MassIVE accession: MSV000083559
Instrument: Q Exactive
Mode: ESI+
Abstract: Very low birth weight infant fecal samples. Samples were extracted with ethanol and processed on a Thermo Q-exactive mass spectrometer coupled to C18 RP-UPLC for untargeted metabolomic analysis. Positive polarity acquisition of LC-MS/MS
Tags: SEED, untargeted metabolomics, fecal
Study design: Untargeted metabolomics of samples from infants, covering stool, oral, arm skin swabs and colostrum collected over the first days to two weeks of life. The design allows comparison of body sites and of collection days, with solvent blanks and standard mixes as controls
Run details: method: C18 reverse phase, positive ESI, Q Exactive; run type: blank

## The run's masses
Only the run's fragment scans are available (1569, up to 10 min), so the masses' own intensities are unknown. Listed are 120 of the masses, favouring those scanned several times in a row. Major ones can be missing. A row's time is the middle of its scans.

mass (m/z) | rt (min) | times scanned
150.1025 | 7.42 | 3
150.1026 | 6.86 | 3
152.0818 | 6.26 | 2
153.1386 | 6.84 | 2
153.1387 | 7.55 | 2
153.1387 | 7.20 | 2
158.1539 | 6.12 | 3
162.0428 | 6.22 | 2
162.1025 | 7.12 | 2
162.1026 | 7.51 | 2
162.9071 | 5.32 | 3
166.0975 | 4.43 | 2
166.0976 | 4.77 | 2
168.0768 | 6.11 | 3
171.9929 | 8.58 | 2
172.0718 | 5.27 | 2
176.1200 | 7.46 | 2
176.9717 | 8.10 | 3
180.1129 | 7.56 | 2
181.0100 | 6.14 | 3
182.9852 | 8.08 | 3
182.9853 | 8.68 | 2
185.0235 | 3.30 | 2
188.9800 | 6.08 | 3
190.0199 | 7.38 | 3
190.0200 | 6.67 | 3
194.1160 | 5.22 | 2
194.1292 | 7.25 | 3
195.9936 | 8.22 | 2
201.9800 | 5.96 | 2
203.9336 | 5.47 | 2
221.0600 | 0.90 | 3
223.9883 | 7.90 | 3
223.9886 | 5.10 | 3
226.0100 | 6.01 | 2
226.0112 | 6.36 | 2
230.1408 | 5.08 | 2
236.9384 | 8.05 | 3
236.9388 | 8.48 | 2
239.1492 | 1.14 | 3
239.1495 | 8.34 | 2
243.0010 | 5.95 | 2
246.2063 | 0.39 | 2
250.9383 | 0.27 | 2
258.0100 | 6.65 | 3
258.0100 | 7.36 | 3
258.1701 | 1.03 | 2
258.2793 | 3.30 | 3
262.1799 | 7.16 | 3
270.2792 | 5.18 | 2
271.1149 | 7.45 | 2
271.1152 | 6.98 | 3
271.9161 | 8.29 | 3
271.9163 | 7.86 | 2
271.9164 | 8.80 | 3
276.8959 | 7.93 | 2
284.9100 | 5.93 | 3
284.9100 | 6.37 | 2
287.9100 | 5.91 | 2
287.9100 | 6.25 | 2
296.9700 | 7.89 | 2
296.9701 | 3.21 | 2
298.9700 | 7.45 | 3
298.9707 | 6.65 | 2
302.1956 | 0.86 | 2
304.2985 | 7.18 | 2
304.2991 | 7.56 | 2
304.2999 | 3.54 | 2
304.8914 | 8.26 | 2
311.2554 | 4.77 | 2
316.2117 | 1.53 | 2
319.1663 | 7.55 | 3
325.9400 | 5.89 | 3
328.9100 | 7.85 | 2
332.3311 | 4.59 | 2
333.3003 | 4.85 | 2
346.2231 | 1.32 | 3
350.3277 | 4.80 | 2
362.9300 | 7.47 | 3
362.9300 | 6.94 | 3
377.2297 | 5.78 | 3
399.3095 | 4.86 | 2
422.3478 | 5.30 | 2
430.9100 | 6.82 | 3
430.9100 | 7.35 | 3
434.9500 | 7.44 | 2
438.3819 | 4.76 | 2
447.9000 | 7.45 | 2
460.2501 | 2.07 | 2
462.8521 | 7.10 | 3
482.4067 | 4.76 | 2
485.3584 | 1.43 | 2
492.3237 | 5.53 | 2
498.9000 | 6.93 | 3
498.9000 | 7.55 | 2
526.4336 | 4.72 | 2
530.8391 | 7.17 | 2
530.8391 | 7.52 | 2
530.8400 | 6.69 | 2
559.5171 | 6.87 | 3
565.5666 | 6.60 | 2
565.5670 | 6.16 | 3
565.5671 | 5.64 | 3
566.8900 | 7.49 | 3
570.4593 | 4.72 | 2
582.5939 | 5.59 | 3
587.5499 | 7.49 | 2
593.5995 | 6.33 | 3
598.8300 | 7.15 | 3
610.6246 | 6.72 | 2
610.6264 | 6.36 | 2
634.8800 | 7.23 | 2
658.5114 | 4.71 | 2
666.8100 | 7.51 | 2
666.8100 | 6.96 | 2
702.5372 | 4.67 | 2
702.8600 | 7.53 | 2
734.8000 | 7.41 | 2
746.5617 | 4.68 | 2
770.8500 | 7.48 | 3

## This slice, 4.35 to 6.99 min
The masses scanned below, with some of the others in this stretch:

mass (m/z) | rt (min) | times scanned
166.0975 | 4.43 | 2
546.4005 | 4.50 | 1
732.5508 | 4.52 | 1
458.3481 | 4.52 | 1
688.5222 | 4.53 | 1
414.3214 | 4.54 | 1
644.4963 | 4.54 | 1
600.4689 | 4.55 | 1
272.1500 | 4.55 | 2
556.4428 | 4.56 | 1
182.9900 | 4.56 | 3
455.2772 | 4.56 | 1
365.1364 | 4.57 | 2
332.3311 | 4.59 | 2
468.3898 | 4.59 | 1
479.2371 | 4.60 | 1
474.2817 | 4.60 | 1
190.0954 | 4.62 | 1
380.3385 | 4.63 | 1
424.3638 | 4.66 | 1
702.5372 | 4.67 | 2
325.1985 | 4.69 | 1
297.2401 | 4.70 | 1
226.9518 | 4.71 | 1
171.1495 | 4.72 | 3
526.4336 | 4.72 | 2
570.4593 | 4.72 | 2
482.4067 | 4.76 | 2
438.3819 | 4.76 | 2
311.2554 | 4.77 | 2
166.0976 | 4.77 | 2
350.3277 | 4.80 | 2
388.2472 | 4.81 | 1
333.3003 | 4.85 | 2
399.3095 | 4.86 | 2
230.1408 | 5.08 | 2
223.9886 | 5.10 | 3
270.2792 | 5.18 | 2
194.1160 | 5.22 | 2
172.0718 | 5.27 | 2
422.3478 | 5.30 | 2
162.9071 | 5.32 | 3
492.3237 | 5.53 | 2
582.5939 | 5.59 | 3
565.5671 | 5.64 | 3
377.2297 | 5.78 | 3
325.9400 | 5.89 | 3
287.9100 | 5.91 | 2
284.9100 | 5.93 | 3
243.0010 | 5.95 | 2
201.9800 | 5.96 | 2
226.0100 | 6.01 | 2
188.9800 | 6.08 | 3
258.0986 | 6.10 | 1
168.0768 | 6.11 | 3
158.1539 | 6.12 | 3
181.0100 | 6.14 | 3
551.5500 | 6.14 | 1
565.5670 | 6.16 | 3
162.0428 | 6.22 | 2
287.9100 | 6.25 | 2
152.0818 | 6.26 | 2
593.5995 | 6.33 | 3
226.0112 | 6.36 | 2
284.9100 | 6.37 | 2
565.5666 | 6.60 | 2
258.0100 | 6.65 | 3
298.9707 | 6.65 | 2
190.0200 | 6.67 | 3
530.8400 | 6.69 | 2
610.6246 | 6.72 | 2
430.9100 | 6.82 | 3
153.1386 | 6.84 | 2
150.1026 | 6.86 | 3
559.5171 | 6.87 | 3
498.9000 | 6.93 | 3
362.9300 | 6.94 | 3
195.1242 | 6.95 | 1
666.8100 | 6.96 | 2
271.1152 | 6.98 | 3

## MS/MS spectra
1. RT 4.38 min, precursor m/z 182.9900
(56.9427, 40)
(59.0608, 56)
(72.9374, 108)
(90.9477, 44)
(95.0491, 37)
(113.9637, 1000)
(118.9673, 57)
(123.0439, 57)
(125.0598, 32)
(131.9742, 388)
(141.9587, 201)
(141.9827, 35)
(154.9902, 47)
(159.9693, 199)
Likely inorganic or metal-containing ion. A better scan would help confirm this. (p = 0.78)

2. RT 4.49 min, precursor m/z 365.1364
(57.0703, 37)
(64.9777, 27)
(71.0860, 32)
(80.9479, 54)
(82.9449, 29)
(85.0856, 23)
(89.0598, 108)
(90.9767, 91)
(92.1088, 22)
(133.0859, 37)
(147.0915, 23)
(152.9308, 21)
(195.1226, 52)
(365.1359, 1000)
Tentative composition C20H22NaO5+. A better scan would help confirm this.

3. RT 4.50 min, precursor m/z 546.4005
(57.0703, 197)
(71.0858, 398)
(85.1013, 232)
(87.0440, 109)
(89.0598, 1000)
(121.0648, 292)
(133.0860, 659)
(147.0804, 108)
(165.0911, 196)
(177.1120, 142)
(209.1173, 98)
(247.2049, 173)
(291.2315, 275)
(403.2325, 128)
Tentatively CCCCCCCCCc1ccc(OCCOCCOCCOCCOCCOCCOCCO)cc1 or a related isomer (C29H52O8, [M+NH4]+). (p = 0.52). Class: Benzene and substituted derivatives.
Chance of each structure for C29H52O8 [M+NH4]+:
- CCCCCCCCCc1ccc(OCCOCCOCCOCCOCCOCCOCCO)cc1: 0.22
- CCCCCCC(C)(C)c1ccc(OCCOCCOCCOCCOCCOCCOCCO)cc1: 0.18
- something else: 0.60
Fragment ions:
- 57.0703 C4H9+
- 71.0858 C5H11+
- 85.1013 C6H13+
- 87.0440 C4H7O2+
- 121.0648 C8H9O+
- 147.0804 C10H11O+
- 165.0911 C10H13O2+
- 209.1173 C12H17O3+
- 247.2049 C17H27O+
- 291.2315 C19H31O2+
- 403.2325 C20H35O8+ loss of C9H21N

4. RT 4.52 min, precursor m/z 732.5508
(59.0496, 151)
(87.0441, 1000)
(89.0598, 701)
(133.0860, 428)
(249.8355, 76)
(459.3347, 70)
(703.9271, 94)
Tentatively CCCCCCCCCCCCOCCOCCOCCOCCOCCOCCOCCOCCOCCOCCOCCOCCO or a related isomer (C36H74O13, [M+NH4]+). (p = 0.54). Class: Organooxygen compounds.
Fragment ions:
- 59.0496 C3H7O+
- 87.0441 C4H7O2+
- 89.0598 C4H9O2+
- 133.0860 C6H13O3+

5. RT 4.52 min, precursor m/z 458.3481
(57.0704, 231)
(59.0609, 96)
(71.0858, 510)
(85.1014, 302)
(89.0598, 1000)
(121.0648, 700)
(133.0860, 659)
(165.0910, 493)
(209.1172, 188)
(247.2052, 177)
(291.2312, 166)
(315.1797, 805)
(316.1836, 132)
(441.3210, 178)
C25H48NO6+; most likely C25H44O6 as [M+NH4]+. No structure assigned. (p = 0.97). Class: Benzene and substituted derivatives.
Chance of each structure for C25H44O6 [M+NH4]+:
- CCCCCCC(C)(C)c1ccc(OCCOCCOCCOCCOCCO)cc1: 0.28
- CCCCCCCCCc1ccc(OCCOCCOCCOCCOCCO)cc1: 0.14
- something else: 0.58
Fragment ions:
- 57.0704 C4H9+
- 71.0858 C5H11+
- 85.1014 C6H13+
- 121.0648 C8H9O+
- 165.0910 C10H13O2+
- 209.1172 C12H17O3+
- 247.2052 C17H27O+
- 315.1797 C16H27O6+ loss of C9H21N
- 441.3210 C25H45O6+ loss of NH3

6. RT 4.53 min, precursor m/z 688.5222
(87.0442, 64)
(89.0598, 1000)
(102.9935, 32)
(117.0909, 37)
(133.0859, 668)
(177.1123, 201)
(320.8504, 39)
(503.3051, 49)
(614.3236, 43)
C34H74NO12+; most likely C34H70O12 as [M+NH4]+. No structure assigned. (p = 0.88). Class: Organooxygen compounds.
Chance of each structure for C34H70O12 [M+NH4]+:
- CCCCCCCCCCCCOCCOCCOCCOCCOCCOCCOCCOCCOCCOCCOCCO: 0.36
- CCCCCCCCCCC(C)OCCOCCOCCOCCOCCOCCOCCOCCOCCOCCOCCO (in silico): 0.04
- something else: 0.60
Fragment ions:
- 87.0442 C4H7O2+
- 89.0598 C4H9O2+
- 133.0859 C6H13O3+
- 177.1123 C8H17O4+
- 503.3051 C22H47O12+ loss of C12H27N

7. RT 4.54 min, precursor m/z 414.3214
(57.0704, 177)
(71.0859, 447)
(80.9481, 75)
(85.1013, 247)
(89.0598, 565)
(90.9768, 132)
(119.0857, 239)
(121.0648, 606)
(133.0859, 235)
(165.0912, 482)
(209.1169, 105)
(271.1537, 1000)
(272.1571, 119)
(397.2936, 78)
Tentatively nonoxynol 4, CCCCCCCCCc1ccc(OCCOCCOCCOCCO)cc1 or a related isomer (C23H40O5, [M+NH4]+). (p = 0.51).
Fragment ions:
- 57.0704 C4H9+
- 71.0859 C5H11+
- 85.1013 C6H13+
- 119.0857 C9H11+
- 121.0648 C8H9O+
- 165.0912 C10H13O2+
- 209.1169 C12H17O3+
- 271.1537 C14H23O5+ loss of C9H21N
- 397.2936 C23H41O5+ loss of NH3

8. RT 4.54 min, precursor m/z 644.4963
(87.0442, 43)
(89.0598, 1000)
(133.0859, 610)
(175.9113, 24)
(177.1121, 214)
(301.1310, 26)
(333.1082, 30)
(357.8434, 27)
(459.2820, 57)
C32H70NO11+; most likely C32H66O11 as [M+NH4]+. No structure assigned. (p = 0.89). Class: Organooxygen compounds.
Chance of each structure for C32H66O11 [M+NH4]+:
- CCCCCCCCCCCCOCCOCCOCCOCCOCCOCCOCCOCCOCCOCCO: 0.37
- CC(C)CC(C)CC(CC(C)C)OCCOCCOCCOCCOCCOCCOCCOCCOCCOCCO: 0.06
- CCCCCCCCCCC(C)OCCOCCOCCOCCOCCOCCOCCOCCOCCOCCO (in silico): 0.04
- something else: 0.53
Fragment ions:
- 87.0442 C4H7O2+
- 89.0598 C4H9O2+
- 133.0859 C6H13O3+
- 177.1121 C8H17O4+
- 459.2820 C20H43O11+ loss of C12H27N

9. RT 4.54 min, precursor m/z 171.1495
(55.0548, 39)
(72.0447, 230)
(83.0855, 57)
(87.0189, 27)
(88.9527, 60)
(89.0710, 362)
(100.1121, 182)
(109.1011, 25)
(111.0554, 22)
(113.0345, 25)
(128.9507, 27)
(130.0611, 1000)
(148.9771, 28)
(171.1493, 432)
C9H19N2O+; most likely C9H18N2O as [M+H]+. No structure assigned.

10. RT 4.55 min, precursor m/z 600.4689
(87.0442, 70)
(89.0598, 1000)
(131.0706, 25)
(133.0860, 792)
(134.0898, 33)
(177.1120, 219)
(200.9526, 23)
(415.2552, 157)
[M+NH4]+ of C30H62O10; probably Polidocanol, CCCCCCCCCCCCOCCOCCOCCOCCOCCOCCOCCOCCOCCO or a near isomer. (p = 0.85). Class: Organooxygen compounds.
Fragment ions:
- 87.0442 C4H7O2+
- 89.0598 C4H9O2+
- 133.0860 C6H13O3+
- 177.1120 C8H17O4+
- 415.2552 C18H39O10+ loss of C12H27N

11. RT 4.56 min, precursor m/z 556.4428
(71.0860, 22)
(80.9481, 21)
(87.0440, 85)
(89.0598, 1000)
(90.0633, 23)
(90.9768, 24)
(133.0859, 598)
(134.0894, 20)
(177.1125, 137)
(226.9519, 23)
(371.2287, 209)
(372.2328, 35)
[M+NH4]+ of C28H58O9; probably Octaethylene glycol monododecyl ether, CCCCCCCCCCCCOCCOCCOCCOCCOCCOCCOCCOCCO or a near isomer. (p = 0.74). Class: Organooxygen compounds.
Fragment ions:
- 87.0440 C4H7O2+
- 89.0598 C4H9O2+
- 133.0859 C6H13O3+
- 177.1125 C8H17O4+
- 371.2287 C16H35O9+ loss of C12H27N

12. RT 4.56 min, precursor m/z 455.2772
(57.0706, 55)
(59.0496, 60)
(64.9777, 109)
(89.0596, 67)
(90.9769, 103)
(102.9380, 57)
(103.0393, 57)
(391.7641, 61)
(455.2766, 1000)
Ion formula C26H40NaO5+; adduct and structure open. This ion alone may not settle the call.

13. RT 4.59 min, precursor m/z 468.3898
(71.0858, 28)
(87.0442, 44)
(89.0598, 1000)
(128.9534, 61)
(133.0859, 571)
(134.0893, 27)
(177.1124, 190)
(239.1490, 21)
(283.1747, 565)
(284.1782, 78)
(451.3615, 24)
C24H54NO7+; most likely C24H50O7 as [M+NH4]+. No structure assigned. (p = 0.83).
Chance of each structure for C24H50O7 [M+NH4]+:
- Hexaethylene glycol monododecyl ether, CCCCCCCCCCCCOCCOCCOCCOCCOCCOCCO: 0.38
- CCCCCCCCCCC(C)OCCOCCOCCOCCOCCOCCO (in silico): 0.05
- something else: 0.57
Fragment ions:
- 87.0442 C4H7O2+
- 283.1747 C12H27O7+ loss of C12H27N

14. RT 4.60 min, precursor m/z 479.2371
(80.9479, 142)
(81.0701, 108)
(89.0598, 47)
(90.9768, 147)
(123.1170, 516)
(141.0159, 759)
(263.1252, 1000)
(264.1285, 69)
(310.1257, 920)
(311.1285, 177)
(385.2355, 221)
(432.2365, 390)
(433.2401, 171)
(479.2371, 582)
C22H36N2NaO8+; most likely C22H36N2O8 as [M+Na]+. No structure assigned. (p = 0.91). Class: Prenol lipids.
Fragment ions:
- 81.0701 C6H9+
- 89.0598 C4H9O2+
- 123.1170 C9H15+
- 141.0159 C4H6NaO4+
- 310.1257 C13H21NNaO6+ loss of C9H15NO2
- 385.2355 C19H33N2O6+ loss of C3H3NaO2
- 479.2371 precursor

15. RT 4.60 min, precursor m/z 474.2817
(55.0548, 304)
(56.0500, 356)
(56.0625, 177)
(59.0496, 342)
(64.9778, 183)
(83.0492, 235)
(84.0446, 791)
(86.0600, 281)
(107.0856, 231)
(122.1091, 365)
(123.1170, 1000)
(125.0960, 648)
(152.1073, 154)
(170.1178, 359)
Appears at about the same time as scan 14, and together they fit one molecule, C22H36N2O8, as [M+Na]+ there and [M+NH4]+ here. So this ion is probably C22H40N3O8+.
Fragment ions:
- 55.0548 C4H7+
- 56.0500 C3H6N+
- 59.0496 C3H7O+
- 83.0492 C5H7O+
- 84.0446 C4H6NO+
- 86.0600 C4H8NO+
- 107.0856 C8H11+
- 123.1170 C9H15+
- 125.0960 C8H13O+
- 152.1073 C9H14NO+
- 170.1178 C9H16NO2+

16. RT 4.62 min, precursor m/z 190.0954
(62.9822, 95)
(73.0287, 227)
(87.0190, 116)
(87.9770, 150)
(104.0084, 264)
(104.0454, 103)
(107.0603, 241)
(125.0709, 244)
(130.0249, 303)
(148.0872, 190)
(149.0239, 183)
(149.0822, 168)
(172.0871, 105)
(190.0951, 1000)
Low-mass fragments fit 107.0603 C6H7N2+.

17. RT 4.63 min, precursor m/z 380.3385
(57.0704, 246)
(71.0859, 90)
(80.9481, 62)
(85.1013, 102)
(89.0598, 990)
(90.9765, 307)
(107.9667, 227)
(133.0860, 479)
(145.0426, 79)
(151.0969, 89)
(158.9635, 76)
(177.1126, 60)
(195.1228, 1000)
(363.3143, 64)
Tentatively 3,6,9,12-Tetraoxatetracosan-1-ol, CCCCCCCCCCCCOCCOCCOCCOCCO or a related isomer (C20H42O5, [M+NH4]+). (p = 0.67).
Fragment ions:
- 57.0704 C4H9+
- 71.0859 C5H11+
- 85.1013 C6H13+
- 151.0969 C6H15O4+
- 195.1228 C8H19O5+ loss of C12H27N

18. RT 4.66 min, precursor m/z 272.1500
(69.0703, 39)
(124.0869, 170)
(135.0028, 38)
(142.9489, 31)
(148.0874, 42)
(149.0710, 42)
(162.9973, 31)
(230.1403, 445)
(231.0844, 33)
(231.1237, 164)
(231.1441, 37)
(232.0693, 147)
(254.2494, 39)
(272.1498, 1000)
Tentative composition C14H18N5O+. This ion alone may not settle the call. (p = 0.76).
Fragment ions:
- 69.0703 C5H9+
- 124.0869 C6H10N3+ loss of C8H8N2O
- 148.0874 C8H10N3+ loss of C6H8N2O
- 149.0710 C8H9N2O+ loss of C6H9N3
- 230.1403 C12H16N5+ loss of C2H2O
- 231.1237 C12H15N4O+ loss of C2H3N
- 272.1498 precursor

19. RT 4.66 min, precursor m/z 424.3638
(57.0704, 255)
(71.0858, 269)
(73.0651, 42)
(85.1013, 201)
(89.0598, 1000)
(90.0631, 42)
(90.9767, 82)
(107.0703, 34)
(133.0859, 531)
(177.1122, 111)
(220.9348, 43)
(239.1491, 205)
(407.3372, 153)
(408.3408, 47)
Tentatively Laureth-5, CCCCCCCCCCCCOCCOCCOCCOCCOCCO or a related isomer (C22H46O6, [M+NH4]+). (p = 0.69). Class: Organooxygen compounds.
Fragment ions:
- 57.0704 C4H9+
- 71.0858 C5H11+
- 73.0651 C4H9O+
- 85.1013 C6H13+
- 239.1491 C10H23O6+ loss of C12H27N
- 407.3372 C22H47O6+ loss of NH3

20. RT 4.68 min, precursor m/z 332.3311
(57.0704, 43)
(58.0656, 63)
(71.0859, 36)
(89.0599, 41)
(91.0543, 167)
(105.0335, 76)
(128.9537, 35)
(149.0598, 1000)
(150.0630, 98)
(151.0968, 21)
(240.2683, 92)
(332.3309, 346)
Ion formula C23H42N+; adduct and structure open. Much of the strong signal is not assigned to this ion.

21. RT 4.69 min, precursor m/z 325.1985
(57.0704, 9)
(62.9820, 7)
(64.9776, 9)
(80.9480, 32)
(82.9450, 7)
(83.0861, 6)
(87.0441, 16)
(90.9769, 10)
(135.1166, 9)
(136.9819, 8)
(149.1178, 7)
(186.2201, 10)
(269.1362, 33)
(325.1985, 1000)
C16H30NaO5+; most likely C16H30O5 as [M+Na]+. No structure assigned.

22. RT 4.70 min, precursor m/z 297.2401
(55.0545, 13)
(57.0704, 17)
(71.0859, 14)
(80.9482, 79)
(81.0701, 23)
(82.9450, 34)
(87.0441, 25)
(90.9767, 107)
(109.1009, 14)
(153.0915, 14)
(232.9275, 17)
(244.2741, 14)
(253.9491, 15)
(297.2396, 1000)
Ion formula C16H34NaO3+; adduct and structure open. This ion alone may not settle the call.

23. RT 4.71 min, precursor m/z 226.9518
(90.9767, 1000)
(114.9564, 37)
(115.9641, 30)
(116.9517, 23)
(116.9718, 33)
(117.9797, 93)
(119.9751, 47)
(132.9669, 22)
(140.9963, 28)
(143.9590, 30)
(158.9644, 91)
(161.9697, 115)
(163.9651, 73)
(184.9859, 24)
Likely salt cluster ion. (p = 0.80)

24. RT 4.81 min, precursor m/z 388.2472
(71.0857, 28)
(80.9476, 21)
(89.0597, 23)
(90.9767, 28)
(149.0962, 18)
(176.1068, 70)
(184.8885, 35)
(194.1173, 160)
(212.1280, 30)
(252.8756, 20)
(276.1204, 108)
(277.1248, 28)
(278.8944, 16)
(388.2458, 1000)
C21H35NNaO4+; most likely C21H35NO4 as [M+Na]+. No structure assigned. This ion alone may not settle the call. (p = 0.90).
Fragment ions:
- 71.0857 C5H11+
- 149.0962 C10H13O+
- 176.1068 C11H14NO+
- 194.1173 C11H16NO2+ loss of C10H19NaO2
- 212.1280 C11H18NO3+ loss of C10H17NaO
- 276.1204 C13H19NNaO4+ loss of C8H16
- 388.2458 precursor

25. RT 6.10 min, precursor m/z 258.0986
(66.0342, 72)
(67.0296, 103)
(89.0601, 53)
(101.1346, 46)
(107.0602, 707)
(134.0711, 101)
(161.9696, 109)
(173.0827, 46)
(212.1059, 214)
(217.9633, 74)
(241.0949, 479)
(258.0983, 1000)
C12H12N5O2+; most likely C12H11N5O2 as [M+H]+. No structure assigned. (p = 0.97). Class: Benzene and substituted derivatives.
Chance of each structure for C12H11N5O2 [M+H]+:
- (4,6-dimethylpyrimidin-2-yl)-(4-nitrophenyl)diazene, Cc1cc(C)nc(N=Nc2ccc([N+](=O)[O-])cc2)n1: 0.30
- 4-[(4-nitrophenyl)diazenyl]benzene-1,3-diamine, Nc1ccc(N=Nc2ccc([N+](=O)[O-])cc2)c(N)c1: 0.07
- Cc1cc(C)nc(N=Nc2ccccc2[N+](=O)[O-])n1 (in silico): 0.03
- something else: 0.60
Fragment ions:
- 66.0342 C4H4N+ loss of C8H8N4O2
- 67.0296 C3H3N2+ loss of C9H9N3O2
- 107.0602 C6H7N2+ loss of C6H5N3O2
- 134.0711 C7H8N3+ loss of C5H4N2O2
- 173.0827 C9H9N4+ loss of C3H3NO2
- 241.0949 C12H11N5O+•
- 258.0983 precursor

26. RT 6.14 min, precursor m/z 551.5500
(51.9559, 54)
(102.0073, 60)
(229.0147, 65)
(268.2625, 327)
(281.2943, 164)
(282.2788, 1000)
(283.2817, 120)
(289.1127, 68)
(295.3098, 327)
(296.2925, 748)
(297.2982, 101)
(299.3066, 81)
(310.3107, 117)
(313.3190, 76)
C35H71N2O2+; most likely C35H70N2O2 as [M+H]+. No structure assigned. (p = 0.97).
Chance of each structure for C35H70N2O2 [M+H]+:
- N-[2-(hexadecanoylamino)ethyl]heptadecanamide, CCCCCCCCCCCCCCCCC(=O)NCCNC(=O)CCCCCCCCCCCCCCC: 0.53
- N-[3-(hexadecanoylamino)propyl]hexadecanamide, CCCCCCCCCCCCCCCC(=O)NCCCNC(=O)CCCCCCCCCCCCCCC: 0.08
- something else: 0.39
Fragment ions:
- 268.2625 C17H34NO+
- 281.2943 C18H37N2+
- 282.2788 C18H36NO+
- 295.3098 C19H39N2+
- 299.3066 C18H39N2O+
- 310.3107 C20H40NO+

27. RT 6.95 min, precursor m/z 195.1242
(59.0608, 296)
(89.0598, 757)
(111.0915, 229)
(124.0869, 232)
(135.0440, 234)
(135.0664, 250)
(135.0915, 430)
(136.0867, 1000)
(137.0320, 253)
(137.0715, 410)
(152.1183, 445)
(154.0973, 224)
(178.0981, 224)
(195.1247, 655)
Ion formula C9H15N4O+; adduct and structure open. This ion alone may not settle the call. (p = 0.95).
Fragment ions:
- 59.0608 C2H7N2+ loss of C7H8N2O
- 111.0915 C6H11N2+ loss of C3H4N2O
- 124.0869 C6H10N3+ loss of C3H5NO
- 135.0664 C6H7N4+ loss of C3H8O
- 135.0915 C8H11N2+ loss of CH4N2O
- 136.0867 C7H10N3+ loss of C2H5NO
- 137.0715 C7H9N2O+ loss of C2H6N2
- 152.1183 C8H14N3+ loss of HNCO
- 154.0973 C7H12N3O+ loss of C2H3N
- 178.0981 C9H12N3O+ loss of NH3
- 195.1247 precursor

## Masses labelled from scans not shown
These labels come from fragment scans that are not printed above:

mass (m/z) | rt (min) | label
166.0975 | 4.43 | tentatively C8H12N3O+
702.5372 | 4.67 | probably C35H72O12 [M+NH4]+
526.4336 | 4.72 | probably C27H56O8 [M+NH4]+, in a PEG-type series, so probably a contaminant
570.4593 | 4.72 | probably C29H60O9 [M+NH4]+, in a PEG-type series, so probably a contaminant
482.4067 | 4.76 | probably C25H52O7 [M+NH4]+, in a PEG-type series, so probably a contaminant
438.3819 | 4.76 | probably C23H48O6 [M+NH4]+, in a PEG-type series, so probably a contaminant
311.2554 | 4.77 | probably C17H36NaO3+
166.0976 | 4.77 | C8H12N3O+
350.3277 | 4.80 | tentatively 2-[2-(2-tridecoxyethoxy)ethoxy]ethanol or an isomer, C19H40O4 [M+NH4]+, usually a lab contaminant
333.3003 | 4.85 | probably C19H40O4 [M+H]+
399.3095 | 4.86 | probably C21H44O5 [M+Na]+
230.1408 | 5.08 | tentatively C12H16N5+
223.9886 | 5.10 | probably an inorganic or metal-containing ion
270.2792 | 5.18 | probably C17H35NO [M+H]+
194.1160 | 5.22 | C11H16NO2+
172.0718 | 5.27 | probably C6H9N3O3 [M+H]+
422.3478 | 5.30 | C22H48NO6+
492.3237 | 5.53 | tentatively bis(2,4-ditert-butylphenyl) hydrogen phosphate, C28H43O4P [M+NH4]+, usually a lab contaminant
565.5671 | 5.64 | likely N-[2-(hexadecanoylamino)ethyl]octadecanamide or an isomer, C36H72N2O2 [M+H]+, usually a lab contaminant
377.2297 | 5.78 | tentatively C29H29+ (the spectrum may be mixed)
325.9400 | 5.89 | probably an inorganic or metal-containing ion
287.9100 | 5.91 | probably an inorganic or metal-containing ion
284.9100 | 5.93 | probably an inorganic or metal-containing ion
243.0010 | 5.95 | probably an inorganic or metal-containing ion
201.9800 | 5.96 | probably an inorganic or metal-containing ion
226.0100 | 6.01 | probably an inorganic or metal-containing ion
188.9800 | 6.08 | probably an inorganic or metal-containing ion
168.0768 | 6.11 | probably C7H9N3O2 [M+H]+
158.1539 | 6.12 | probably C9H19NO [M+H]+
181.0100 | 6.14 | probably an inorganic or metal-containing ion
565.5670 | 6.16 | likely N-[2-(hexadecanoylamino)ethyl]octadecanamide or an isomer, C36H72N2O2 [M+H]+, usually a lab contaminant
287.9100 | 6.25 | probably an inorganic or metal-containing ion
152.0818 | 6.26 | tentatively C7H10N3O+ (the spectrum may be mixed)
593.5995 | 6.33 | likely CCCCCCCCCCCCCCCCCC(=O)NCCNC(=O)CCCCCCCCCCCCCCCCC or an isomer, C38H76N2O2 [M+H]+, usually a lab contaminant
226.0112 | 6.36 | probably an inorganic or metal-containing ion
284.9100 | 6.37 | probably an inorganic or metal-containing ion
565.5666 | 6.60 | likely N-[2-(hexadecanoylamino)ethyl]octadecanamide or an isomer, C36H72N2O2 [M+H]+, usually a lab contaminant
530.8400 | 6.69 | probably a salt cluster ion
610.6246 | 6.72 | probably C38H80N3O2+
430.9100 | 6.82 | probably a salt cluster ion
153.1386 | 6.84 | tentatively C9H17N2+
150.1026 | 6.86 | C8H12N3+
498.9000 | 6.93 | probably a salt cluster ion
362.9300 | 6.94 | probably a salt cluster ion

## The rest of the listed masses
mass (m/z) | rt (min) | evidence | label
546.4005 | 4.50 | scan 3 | tentatively CCCCCCCCCc1ccc(OCCOCCOCCOCCOCCOCCOCCO)cc1 or an isomer, C29H52O8 [M+NH4]+, usually a lab contaminant
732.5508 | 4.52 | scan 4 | tentatively CCCCCCCCCCCCOCCOCCOCCOCCOCCOCCOCCOCCOCCOCCOCCOCCO or an isomer, C36H74O13 [M+NH4]+, usually a lab contaminant
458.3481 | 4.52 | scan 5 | probably C25H44O6 [M+NH4]+
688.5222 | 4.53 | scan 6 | probably C34H70O12 [M+NH4]+, in a PEG-type series, so probably a contaminant
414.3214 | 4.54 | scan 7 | tentatively nonoxynol 4 or an isomer, C23H40O5 [M+NH4]+, usually a lab contaminant
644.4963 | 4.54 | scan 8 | probably C32H66O11 [M+NH4]+, in a PEG-type series, so probably a contaminant
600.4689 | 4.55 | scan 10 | likely Polidocanol or an isomer, C30H62O10 [M+NH4]+, usually a lab contaminant
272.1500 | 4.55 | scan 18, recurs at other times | tentatively C14H18N5O+ (perhaps background, or a peak's tail)
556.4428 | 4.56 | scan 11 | likely Octaethylene glycol monododecyl ether or an isomer, C28H58O9 [M+NH4]+, usually a lab contaminant
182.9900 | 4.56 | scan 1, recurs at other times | probably an inorganic or metal-containing ion (perhaps background, or a peak's tail)
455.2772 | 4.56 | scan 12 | probably C26H40NaO5+
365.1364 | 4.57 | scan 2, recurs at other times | tentatively C20H22NaO5+ (perhaps background, or a peak's tail)
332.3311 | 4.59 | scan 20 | probably C23H42N+ (the spectrum may be mixed)
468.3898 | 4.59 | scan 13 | probably C24H50O7 [M+NH4]+, in a PEG-type series, so probably a contaminant
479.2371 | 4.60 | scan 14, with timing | probably [M+Na]+ of the molecule that gives 474.2817 (C22H36N2O8)
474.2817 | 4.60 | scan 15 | probably C22H36N2O8 [M+NH4]+
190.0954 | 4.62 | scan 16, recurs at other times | unlabelled (perhaps background, or a peak's tail)
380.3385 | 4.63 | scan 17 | tentatively 3,6,9,12-Tetraoxatetracosan-1-ol or an isomer, C20H42O5 [M+NH4]+, usually a lab contaminant
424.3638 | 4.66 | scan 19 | tentatively Laureth-5 or an isomer, C22H46O6 [M+NH4]+, usually a lab contaminant
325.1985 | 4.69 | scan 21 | probably C16H30O5 [M+Na]+
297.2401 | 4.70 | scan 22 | probably C16H34NaO3+
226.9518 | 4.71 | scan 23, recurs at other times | probably a salt cluster ion (perhaps background, or a peak's tail)
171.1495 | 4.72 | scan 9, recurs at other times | probably C9H18N2O [M+H]+ (perhaps background, or a peak's tail)
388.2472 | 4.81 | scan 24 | probably C21H35NO4 [M+Na]+
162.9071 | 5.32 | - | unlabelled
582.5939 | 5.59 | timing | probably [M+NH4]+ of the molecule that gives 565.5671 (likely N-[2-(hexadecanoylamino)ethyl]octadecanamide or an isomer), usually a lab contaminant
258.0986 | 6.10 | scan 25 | probably C12H11N5O2 [M+H]+
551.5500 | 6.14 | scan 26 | probably C35H70N2O2 [M+H]+
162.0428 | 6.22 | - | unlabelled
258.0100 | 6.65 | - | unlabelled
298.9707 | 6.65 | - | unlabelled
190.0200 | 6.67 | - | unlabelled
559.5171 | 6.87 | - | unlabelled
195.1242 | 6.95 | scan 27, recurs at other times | probably C9H15N4O+ (perhaps background, or a peak's tail)
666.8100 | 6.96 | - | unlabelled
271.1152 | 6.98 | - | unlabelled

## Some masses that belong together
- At 4.60 min, 2 masses probably come from one molecule, C22H36N2O8: 474.2817 [M+NH4]+ and 479.2371 [M+Na]+.
- At 5.64 min, 2 masses probably come from one molecule, likely N-[2-(hexadecanoylamino)ethyl]octadecanamide or an isomer (C36H72N2O2), usually a lab contaminant: 565.5671 [M+H]+ and 582.5939 [M+NH4]+.